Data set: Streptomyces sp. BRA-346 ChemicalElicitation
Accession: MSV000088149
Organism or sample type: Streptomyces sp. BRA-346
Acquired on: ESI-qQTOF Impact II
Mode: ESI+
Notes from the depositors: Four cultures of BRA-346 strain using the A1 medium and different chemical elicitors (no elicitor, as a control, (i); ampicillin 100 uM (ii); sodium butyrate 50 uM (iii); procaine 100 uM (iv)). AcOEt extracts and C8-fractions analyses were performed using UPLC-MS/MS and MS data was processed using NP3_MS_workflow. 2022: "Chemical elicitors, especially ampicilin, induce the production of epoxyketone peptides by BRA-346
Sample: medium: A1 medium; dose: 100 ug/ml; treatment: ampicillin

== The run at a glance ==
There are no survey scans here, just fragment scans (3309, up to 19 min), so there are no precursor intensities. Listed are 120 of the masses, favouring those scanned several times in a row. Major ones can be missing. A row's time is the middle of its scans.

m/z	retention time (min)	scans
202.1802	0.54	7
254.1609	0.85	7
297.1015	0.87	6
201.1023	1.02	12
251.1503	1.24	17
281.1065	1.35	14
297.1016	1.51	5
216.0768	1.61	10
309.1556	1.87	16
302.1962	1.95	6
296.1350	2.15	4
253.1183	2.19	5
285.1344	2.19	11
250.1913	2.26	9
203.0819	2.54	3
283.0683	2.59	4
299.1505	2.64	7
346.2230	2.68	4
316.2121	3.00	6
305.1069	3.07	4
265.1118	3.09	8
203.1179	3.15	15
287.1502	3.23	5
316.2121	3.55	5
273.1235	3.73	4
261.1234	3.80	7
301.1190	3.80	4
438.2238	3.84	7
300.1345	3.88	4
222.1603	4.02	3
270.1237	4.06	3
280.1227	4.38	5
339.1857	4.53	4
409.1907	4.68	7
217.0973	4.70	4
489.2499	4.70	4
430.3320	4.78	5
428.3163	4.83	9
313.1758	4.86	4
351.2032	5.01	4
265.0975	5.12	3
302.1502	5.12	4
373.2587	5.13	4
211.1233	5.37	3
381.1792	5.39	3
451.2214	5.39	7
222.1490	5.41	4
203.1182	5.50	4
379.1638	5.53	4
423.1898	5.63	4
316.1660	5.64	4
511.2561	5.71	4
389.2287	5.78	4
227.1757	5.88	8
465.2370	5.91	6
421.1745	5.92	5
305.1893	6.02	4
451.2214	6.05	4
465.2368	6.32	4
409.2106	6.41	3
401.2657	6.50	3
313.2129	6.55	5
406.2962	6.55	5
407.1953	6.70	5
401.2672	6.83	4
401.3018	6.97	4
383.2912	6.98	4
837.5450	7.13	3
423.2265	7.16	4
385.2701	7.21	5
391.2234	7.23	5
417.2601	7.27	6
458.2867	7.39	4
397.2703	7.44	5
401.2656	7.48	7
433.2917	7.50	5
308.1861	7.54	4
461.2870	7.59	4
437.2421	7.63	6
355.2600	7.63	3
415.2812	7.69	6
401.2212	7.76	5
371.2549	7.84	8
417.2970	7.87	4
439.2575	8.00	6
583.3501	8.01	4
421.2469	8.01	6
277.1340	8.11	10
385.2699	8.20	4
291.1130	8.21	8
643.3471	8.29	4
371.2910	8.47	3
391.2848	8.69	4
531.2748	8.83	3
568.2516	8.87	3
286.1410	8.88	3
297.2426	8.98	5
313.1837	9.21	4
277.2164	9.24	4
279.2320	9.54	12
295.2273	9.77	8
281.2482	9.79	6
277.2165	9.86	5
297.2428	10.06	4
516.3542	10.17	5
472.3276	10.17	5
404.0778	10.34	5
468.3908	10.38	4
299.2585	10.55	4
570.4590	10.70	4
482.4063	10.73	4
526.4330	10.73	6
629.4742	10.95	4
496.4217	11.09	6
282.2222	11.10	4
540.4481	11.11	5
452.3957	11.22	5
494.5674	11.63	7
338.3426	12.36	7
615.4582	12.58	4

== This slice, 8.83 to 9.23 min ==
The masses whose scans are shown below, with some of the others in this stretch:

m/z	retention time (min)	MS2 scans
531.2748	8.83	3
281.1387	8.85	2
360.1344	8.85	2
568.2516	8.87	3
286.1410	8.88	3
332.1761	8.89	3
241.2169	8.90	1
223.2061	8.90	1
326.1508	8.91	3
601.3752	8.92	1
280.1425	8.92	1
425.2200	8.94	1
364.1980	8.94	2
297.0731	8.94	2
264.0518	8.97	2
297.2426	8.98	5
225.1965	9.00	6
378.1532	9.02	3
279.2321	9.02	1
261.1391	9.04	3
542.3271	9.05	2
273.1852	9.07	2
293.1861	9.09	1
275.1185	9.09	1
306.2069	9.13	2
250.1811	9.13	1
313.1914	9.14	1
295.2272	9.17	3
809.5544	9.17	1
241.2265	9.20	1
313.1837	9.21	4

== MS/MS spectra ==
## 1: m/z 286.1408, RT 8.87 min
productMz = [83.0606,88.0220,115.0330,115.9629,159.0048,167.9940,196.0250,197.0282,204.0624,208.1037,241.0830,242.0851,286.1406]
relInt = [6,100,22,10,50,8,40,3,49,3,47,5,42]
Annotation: Ion C13H24N3S2+, likely [M+H]+ of C13H23N3S2; structure open.
Peak assignments: m/z 83.0606 C4H7N2+ | m/z 88.0220 C3H6NS+ (loss of C10H18N2S) | m/z 115.0330 C4H7N2S+ (loss of C9H17NS) | m/z 115.9629 C3H2NS2+ (loss of C10H22N2) | m/z 159.0048 C5H7N2S2+ (loss of C8H17N) | m/z 204.0624 C7H14N3S2+ (loss of C6H10) | m/z 241.0830 C11H17N2S2+ (loss of C2H7N) | m/z 286.1406 C13H24N3S2+ (precursor)
Ranked candidates for C13H23N3S2 [M+H]+: CN(C)C(=S)C(=NC1CCCCC1)C(=S)N(C)C (in silico): 0.19 | other: 0.81

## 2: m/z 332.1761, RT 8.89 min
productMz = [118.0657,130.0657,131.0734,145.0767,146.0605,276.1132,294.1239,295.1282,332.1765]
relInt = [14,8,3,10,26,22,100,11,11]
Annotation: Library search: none. No confident formula. Mass differences fit C4H8 to 276.1132. Low-mass fragments fit 145.0767 C9H9N2+, 130.0657 C9H8N+, 118.0657 C8H8N+.

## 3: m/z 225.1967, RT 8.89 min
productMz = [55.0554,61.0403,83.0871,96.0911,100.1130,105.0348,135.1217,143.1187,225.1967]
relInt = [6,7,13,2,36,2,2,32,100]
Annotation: [M+H]+, C13H24N2O, O=C(NC1CCCCC1)NC1CCCCC1, Dicyclohexylurea [level 2] A positional isomer or stereoisomer could give the same spectrum. (Organic acids and derivatives / Organic carbonic acids and derivatives).
Peak assignments: m/z 55.0554 C4H7+ (loss of C9H18N2O) | m/z 100.1130 C6H14N+ from *NC1CCCCC1 | m/z 143.1187 C7H15N2O+ from *NC(=O)NC1CCCCC1 | m/z 225.1967 C13H25N2O+ (precursor)

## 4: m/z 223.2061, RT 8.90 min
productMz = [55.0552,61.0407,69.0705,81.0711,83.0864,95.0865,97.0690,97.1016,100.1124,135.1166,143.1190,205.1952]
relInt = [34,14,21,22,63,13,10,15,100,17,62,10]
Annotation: Ion formula C15H27O+; adduct and structure open. Much of the strong signal is not assigned to this ion.

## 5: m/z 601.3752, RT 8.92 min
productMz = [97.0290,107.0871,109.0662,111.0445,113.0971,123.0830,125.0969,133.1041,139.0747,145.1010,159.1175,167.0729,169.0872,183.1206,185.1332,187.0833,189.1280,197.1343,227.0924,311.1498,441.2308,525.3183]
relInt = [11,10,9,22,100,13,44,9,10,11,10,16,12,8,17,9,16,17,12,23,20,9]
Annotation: Best ion formula, uncertain: C35H53O8+.
Peak assignments: m/z 97.0290 C5H5O2+ | m/z 109.0662 C7H9O+ | m/z 111.0445 C6H7O2+ | m/z 113.0971 C7H13O+ | m/z 125.0969 C8H13O+ | m/z 145.1010 C11H13+ | m/z 159.1175 C12H15+ | m/z 169.0872 C9H13O3+ | m/z 185.1332 C14H17+ | m/z 189.1280 C13H17O+ | m/z 197.1343 C15H17+ | m/z 227.0924 C11H15O5+ | m/z 311.1498 C16H23O6+ | m/z 441.2308 C26H33O6+ (loss of C9H20O2)
Ranked candidates for C35H54O9 [M+H-H2O]+: CCC(=O)OC1C(O)CC2C(=CCC3C2(C)C(=O)CC2(C)C(C(C)(O)C(=O)CCC(C)(C)OC(C)=O)C(O)CC32C)C1(C)C: 0.08 | CCC(=O)OC1CC2C(=CCC3C2(C)C(=O)CC2(C)C(C(C)(O)C(=O)CCC(C)(C)OC(C)=O)C(O)CC32C)C(C)(C)C1O: 0.05 | other: 0.87

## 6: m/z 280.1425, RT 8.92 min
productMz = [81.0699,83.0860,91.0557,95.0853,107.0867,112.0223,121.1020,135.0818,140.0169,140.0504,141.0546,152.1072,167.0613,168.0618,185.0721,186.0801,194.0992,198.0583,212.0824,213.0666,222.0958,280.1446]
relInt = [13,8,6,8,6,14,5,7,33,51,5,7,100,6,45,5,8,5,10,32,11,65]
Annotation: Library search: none. No confident formula. Low-mass fragments fit 135.0818 C9H11O+, 107.0867 C8H11+, 95.0853 C7H11+, 83.0860 C6H11+, 81.0699 C6H9+.

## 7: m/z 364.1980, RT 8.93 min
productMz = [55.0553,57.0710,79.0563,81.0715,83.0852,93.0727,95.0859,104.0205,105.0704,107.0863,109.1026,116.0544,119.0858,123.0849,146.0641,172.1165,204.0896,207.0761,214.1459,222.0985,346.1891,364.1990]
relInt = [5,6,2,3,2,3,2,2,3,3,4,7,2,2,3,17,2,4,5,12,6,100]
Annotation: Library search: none. No confident formula. Mass differences fit H2O to 346.1891. Low-mass fragments fit 119.0858 C9H11+, 107.0863 C8H11+, 105.0704 C8H9+, 95.0859 C7H11+, 83.0852 C6H11+, 57.0710 C4H9+, 55.0553 C4H7+.

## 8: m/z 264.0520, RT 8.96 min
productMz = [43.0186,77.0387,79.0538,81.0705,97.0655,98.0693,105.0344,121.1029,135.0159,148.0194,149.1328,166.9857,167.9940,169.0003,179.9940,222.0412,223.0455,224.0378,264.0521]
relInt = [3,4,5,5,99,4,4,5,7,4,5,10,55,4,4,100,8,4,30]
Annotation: Ion C13H14NOS2+, likely [M+H]+ of C13H13NOS2; structure open. Likely class: Benzothiazoles.
Peak assignments: m/z 79.0538 C6H7+ (loss of C7H7NOS2) | m/z 81.0705 C6H9+ (loss of C7H5NOS2) | m/z 97.0655 C6H9O+ (loss of C7H5NS2) | m/z 167.9940 C7H6NS2+ (loss of C6H8O) | m/z 179.9940 C8H6NS2+ (loss of C5H8O) | m/z 222.0412 C11H12NS2+ (loss of C2H2O) | m/z 264.0521 C13H14NOS2+ (precursor)

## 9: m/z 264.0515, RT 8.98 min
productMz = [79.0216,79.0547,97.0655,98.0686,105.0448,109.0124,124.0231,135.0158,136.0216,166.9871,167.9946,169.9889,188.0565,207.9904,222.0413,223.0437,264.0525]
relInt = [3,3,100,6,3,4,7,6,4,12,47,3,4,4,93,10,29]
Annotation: Ion C13H14NOS2+, likely [M+H]+ of C13H13NOS2; structure open. Likely class: Benzothiazoles.
Peak assignments: m/z 97.0655 C6H9O+ (loss of C7H5NS2) | m/z 124.0231 C6H6NS+ (loss of C7H8OS) | m/z 136.0216 C7H6NS+ (loss of C6H8OS) | m/z 166.9871 C7H5NS2+• | m/z 167.9946 C7H6NS2+ (loss of C6H8O) | m/z 222.0413 C11H12NS2+ (loss of C2H2O) | m/z 264.0525 C13H14NOS2+ (precursor)

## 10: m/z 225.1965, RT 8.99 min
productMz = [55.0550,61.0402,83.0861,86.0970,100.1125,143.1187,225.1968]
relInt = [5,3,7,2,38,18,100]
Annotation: Dicyclohexylurea, O=C(NC1CCCCC1)NC1CCCCC1; C13H24N2O, [M+H]+. No standard was run. Likely class: Organic carbonic acids and derivatives.
Peak assignments: m/z 55.0550 C4H7+ (loss of C9H18N2O) | m/z 83.0861 C6H11+ from *C1CCCCC1 | m/z 86.0970 C5H12N+ (loss of C8H13NO) | m/z 100.1125 C6H14N+ from *NC1CCCCC1 | m/z 143.1187 C7H15N2O+ from *NC(=O)NC1CCCCC1 | m/z 225.1968 C13H25N2O+ (precursor)
Ranked candidates for C13H24N2O [M+H]+: Dicyclohexylurea, O=C(NC1CCCCC1)NC1CCCCC1: 0.99 | other: 0.01

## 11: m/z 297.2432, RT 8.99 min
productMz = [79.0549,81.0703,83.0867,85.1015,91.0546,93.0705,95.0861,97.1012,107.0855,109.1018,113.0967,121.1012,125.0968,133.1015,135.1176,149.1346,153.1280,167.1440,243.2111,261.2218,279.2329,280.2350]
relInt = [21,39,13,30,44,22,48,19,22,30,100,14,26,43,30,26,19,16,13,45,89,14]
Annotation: Ion formula C18H33O3+; adduct and structure open.
Peak assignments: m/z 79.0549 C6H7+ | m/z 81.0703 C6H9+ | m/z 83.0867 C6H11+ | m/z 85.1015 C6H13+ | m/z 91.0546 C7H7+ | m/z 93.0705 C7H9+ | m/z 95.0861 C7H11+ | m/z 97.1012 C7H13+ | m/z 107.0855 C8H11+ (loss of C10H22O3) | m/z 109.1018 C8H13+ (loss of C10H20O3) | m/z 113.0967 C7H13O+ (loss of C11H20O2) | m/z 121.1012 C9H13+ (loss of C9H20O3) | m/z 125.0968 C8H13O+ (loss of C10H20O2) | m/z 133.1015 C10H13+ | m/z 135.1176 C10H15+ (loss of C8H18O3) | m/z 153.1280 C10H17O+ (loss of C8H16O2) | m/z 167.1440 C11H19O+ (loss of C7H14O2) | m/z 243.2111 C18H27+ (loss of 3 H2O) | m/z 261.2218 C18H29O+ (loss of 2 H2O) | m/z 279.2329 C18H31O2+ (loss of H2O)

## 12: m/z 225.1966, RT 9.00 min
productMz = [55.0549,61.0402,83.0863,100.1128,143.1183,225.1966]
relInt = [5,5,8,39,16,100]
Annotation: Dicyclohexylurea, O=C(NC1CCCCC1)NC1CCCCC1; C13H24N2O, [M+H]+. No standard was run. Likely class: Organic carbonic acids and derivatives.
Peak assignments: m/z 55.0549 C4H7+ (loss of C9H18N2O) | m/z 83.0863 C6H11+ from *C1CCCCC1 | m/z 100.1128 C6H14N+ from *NC1CCCCC1 | m/z 143.1183 C7H15N2O+ from *NC(=O)NC1CCCCC1 | m/z 225.1966 C13H25N2O+ (precursor)
Ranked candidates for C13H24N2O [M+H]+: Dicyclohexylurea, O=C(NC1CCCCC1)NC1CCCCC1: 0.99 | other: 0.01

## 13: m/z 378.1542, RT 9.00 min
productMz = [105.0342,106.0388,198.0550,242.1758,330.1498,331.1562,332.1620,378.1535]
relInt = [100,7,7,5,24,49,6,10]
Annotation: Reads as metal adduct ion.

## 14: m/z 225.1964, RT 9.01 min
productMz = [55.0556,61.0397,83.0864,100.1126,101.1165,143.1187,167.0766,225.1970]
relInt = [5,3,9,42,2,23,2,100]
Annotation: Dicyclohexylurea, O=C(NC1CCCCC1)NC1CCCCC1; C13H24N2O, [M+H]+. No standard was run. Likely class: Organic carbonic acids and derivatives.
Peak assignments: m/z 83.0864 C6H11+ from *C1CCCCC1 | m/z 100.1126 C6H14N+ from *NC1CCCCC1 | m/z 143.1187 C7H15N2O+ from *NC(=O)NC1CCCCC1 | m/z 225.1970 C13H25N2O+ (precursor)
Ranked candidates for C13H24N2O [M+H]+: Dicyclohexylurea, O=C(NC1CCCCC1)NC1CCCCC1: 0.98 | other: 0.02

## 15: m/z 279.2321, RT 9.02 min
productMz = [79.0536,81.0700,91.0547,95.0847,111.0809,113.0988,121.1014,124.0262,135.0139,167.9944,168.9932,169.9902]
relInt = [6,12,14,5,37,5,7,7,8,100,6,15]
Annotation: Ion formula C18H31O2+; adduct and structure open. This ion alone may not settle the call. Much of the strong signal is not assigned to this ion.

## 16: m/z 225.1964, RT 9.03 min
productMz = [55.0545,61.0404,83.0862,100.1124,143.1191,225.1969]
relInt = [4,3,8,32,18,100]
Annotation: Dicyclohexylurea, O=C(NC1CCCCC1)NC1CCCCC1; C13H24N2O, [M+H]+. No standard was run. Likely class: Organic carbonic acids and derivatives.
Peak assignments: m/z 55.0545 C4H7+ (loss of C9H18N2O) | m/z 83.0862 C6H11+ from *C1CCCCC1 | m/z 100.1124 C6H14N+ from *NC1CCCCC1 | m/z 143.1191 C7H15N2O+ from *NC(=O)NC1CCCCC1 | m/z 225.1969 C13H25N2O+ (precursor)
Ranked candidates for C13H24N2O [M+H]+: Dicyclohexylurea, O=C(NC1CCCCC1)NC1CCCCC1: 0.99 | other: 0.01

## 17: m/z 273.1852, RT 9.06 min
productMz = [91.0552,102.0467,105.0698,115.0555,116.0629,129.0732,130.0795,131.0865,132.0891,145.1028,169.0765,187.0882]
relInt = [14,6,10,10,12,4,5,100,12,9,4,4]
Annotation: Ion formula C18H25O2+; adduct and structure open.
Peak assignments: m/z 91.0552 C7H7+ (loss of C11H18O2) | m/z 105.0698 C8H9+ (loss of C10H16O2) | m/z 115.0555 C9H7+ (loss of C9H18O2) | m/z 116.0629 C9H8+• | m/z 131.0865 C10H11+ (loss of C8H14O2)

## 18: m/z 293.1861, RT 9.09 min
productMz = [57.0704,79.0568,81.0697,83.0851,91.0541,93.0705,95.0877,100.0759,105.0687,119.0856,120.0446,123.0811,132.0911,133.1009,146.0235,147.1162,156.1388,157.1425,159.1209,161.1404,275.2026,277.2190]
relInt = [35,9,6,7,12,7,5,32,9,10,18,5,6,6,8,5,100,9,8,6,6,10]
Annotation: Ion C16H25N2O3+, likely [M+H]+ of C16H24N2O3; structure open.
Peak assignments: m/z 57.0704 C4H9+ | m/z 81.0697 C6H9+ | m/z 83.0851 C6H11+ | m/z 91.0541 C7H7+ | m/z 93.0705 C7H9+ | m/z 100.0759 C5H10NO+ (loss of C11H15NO2) | m/z 119.0856 C9H11+ (loss of C7H14N2O3) | m/z 120.0446 C7H6NO+ (loss of C9H19NO2) | m/z 123.0811 C8H11O+ (loss of C8H14N2O2) | m/z 133.1009 C10H13+ (loss of C6H12N2O3) | m/z 156.1388 C9H18NO+ (loss of C7H7NO2)

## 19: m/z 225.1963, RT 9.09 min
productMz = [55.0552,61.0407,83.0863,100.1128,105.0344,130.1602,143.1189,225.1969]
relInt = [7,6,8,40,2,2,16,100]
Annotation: Dicyclohexylurea, O=C(NC1CCCCC1)NC1CCCCC1; C13H24N2O, [M+H]+. No standard was run. Likely class: Organic carbonic acids and derivatives.
Peak assignments: m/z 55.0552 C4H7+ (loss of C9H18N2O) | m/z 83.0863 C6H11+ from *C1CCCCC1 | m/z 100.1128 C6H14N+ from *NC1CCCCC1 | m/z 105.0344 C7H5O+ | m/z 130.1602 C8H20N+ (loss of C5H5NO) | m/z 143.1189 C7H15N2O+ from *NC(=O)NC1CCCCC1 | m/z 225.1969 C13H25N2O+ (precursor)
Ranked candidates for C13H24N2O [M+H]+: Dicyclohexylurea, O=C(NC1CCCCC1)NC1CCCCC1: 0.99 | other: 0.01

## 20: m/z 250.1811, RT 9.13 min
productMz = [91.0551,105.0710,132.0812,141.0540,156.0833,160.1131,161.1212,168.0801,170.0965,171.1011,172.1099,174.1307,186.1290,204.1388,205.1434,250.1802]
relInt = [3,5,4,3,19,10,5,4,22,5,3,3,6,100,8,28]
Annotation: Ion C15H24NO2+, likely [M+H]+ of C15H23NO2; structure open.
Peak assignments: m/z 105.0710 C8H9+ (loss of C7H15NO2) | m/z 132.0812 C9H10N+ (loss of C6H14O2) | m/z 160.1131 C11H14N+ (loss of C4H10O2) | m/z 170.0965 C12H12N+ | m/z 186.1290 C13H16N+ | m/z 204.1388 C13H18NO+ (loss of C2H6O) | m/z 250.1802 C15H24NO2+ (precursor)

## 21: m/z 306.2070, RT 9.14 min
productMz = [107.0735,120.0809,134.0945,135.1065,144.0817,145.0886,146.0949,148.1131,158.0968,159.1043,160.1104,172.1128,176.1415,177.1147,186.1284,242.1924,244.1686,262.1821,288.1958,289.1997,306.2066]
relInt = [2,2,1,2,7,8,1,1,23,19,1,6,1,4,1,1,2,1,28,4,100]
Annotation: Ion C18H28NO3+, likely [M+H]+ of C18H27NO3; structure open.
Peak assignments: m/z 120.0809 C8H10N+ (loss of C10H18O3) | m/z 144.0817 C10H10N+ (loss of C8H18O3) | m/z 145.0886 C10H11N+• | m/z 158.0968 C11H12N+ (loss of C7H16O3) | m/z 159.1043 C11H13N+• | m/z 172.1128 C12H14N+ (loss of C6H14O3) | m/z 242.1924 C17H24N+ (loss of CH2O2 + H2O) | m/z 262.1821 C16H24NO2+ (loss of C2H4O) | m/z 288.1958 C18H26NO2+ (loss of H2O) | m/z 306.2066 C18H28NO3+ (precursor)

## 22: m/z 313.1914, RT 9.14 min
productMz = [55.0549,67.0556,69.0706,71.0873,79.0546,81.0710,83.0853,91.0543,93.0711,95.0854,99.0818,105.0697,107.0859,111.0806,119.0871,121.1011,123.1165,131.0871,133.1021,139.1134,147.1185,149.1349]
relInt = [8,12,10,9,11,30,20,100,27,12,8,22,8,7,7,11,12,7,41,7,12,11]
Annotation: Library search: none. No confident formula. Low-mass fragments fit 133.1021 C10H13+, 123.1165 C9H15+, 121.1011 C9H13+, 107.0859 C8H11+, 105.0697 C8H9+, 95.0854 C7H11+, 93.0711 C7H9+, 91.0543 C7H7+, 83.0853 C6H11+, 81.0710 C6H9+, 79.0546 C6H7+, 69.0706 C5H9+, 55.0549 C4H7+.

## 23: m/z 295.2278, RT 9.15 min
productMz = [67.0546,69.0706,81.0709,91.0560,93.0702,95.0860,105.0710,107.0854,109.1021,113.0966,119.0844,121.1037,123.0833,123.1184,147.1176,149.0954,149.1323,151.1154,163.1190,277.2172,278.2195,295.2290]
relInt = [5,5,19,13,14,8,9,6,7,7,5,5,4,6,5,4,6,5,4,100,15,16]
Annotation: Ion formula C18H31O3+; adduct and structure open.
Peak assignments: m/z 67.0546 C5H7+ | m/z 69.0706 C5H9+ | m/z 81.0709 C6H9+ | m/z 93.0702 C7H9+ | m/z 95.0860 C7H11+ | m/z 105.0710 C8H9+ (loss of C10H22O3) | m/z 107.0854 C8H11+ (loss of C10H20O3) | m/z 109.1021 C8H13+ (loss of C10H18O3) | m/z 113.0966 C7H13O+ (loss of C11H18O2) | m/z 147.1176 C11H15+ (loss of C7H16O3) | m/z 149.1323 C11H17+ (loss of C7H14O3) | m/z 277.2172 C18H29O2+ (loss of H2O) | m/z 295.2290 C18H31O3+ (precursor)

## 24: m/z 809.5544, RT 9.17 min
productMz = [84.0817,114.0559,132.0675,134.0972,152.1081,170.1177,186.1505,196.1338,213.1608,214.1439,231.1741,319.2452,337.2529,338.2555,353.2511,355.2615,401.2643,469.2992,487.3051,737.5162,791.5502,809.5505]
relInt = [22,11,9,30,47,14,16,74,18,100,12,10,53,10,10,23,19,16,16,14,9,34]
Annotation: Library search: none. No confident formula. Low-mass fragments fit 152.1081 C9H14NO+, 134.0972 C9H12N+, 114.0559 C5H8NO2+, 84.0817 C5H10N+.

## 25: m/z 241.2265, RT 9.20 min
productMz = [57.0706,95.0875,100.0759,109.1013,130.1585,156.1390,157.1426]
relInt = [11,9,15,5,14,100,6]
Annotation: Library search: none. Ranked ion formulas (unconfirmed): C14H29N2O+, score 0.24. Low-mass fragments fit 156.1390 C9H18NO+, 57.0706 C4H9+.

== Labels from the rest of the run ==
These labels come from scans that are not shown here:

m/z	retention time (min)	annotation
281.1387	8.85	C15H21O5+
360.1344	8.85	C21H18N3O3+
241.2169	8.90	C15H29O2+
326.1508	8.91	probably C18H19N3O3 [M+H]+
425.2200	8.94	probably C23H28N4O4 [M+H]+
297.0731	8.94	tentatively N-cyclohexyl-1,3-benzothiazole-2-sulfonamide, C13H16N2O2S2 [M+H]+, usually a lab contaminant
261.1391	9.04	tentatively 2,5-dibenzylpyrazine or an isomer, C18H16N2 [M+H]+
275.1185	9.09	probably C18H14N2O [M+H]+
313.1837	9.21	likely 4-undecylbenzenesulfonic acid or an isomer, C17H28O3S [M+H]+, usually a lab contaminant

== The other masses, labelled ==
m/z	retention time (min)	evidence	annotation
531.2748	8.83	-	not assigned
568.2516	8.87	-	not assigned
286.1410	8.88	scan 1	probably C13H23N3S2 [M+H]+
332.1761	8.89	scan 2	not assigned
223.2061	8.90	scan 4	probably C15H27O+ (the spectrum may be mixed)
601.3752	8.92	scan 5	tentatively C35H53O8+
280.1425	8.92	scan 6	not assigned
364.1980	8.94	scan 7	not assigned
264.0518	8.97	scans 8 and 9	probably C13H13NOS2 [M+H]+
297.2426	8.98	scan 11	C18H33O3+
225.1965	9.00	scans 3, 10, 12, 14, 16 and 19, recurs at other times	putatively Dicyclohexylurea, C13H24N2O [M+H]+, usually a lab contaminant (perhaps background, or a peak's tail)
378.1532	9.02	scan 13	probably a metal adduct ion
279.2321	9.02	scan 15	probably C18H31O2+ (the spectrum may be mixed)
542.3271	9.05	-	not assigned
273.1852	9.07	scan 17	C18H25O2+
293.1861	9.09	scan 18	probably C16H24N2O3 [M+H]+
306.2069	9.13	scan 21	probably C18H27NO3 [M+H]+
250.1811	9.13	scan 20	probably C15H23NO2 [M+H]+
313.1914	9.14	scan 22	not assigned
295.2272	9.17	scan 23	C18H31O3+
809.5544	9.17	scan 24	not assigned
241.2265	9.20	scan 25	not assigned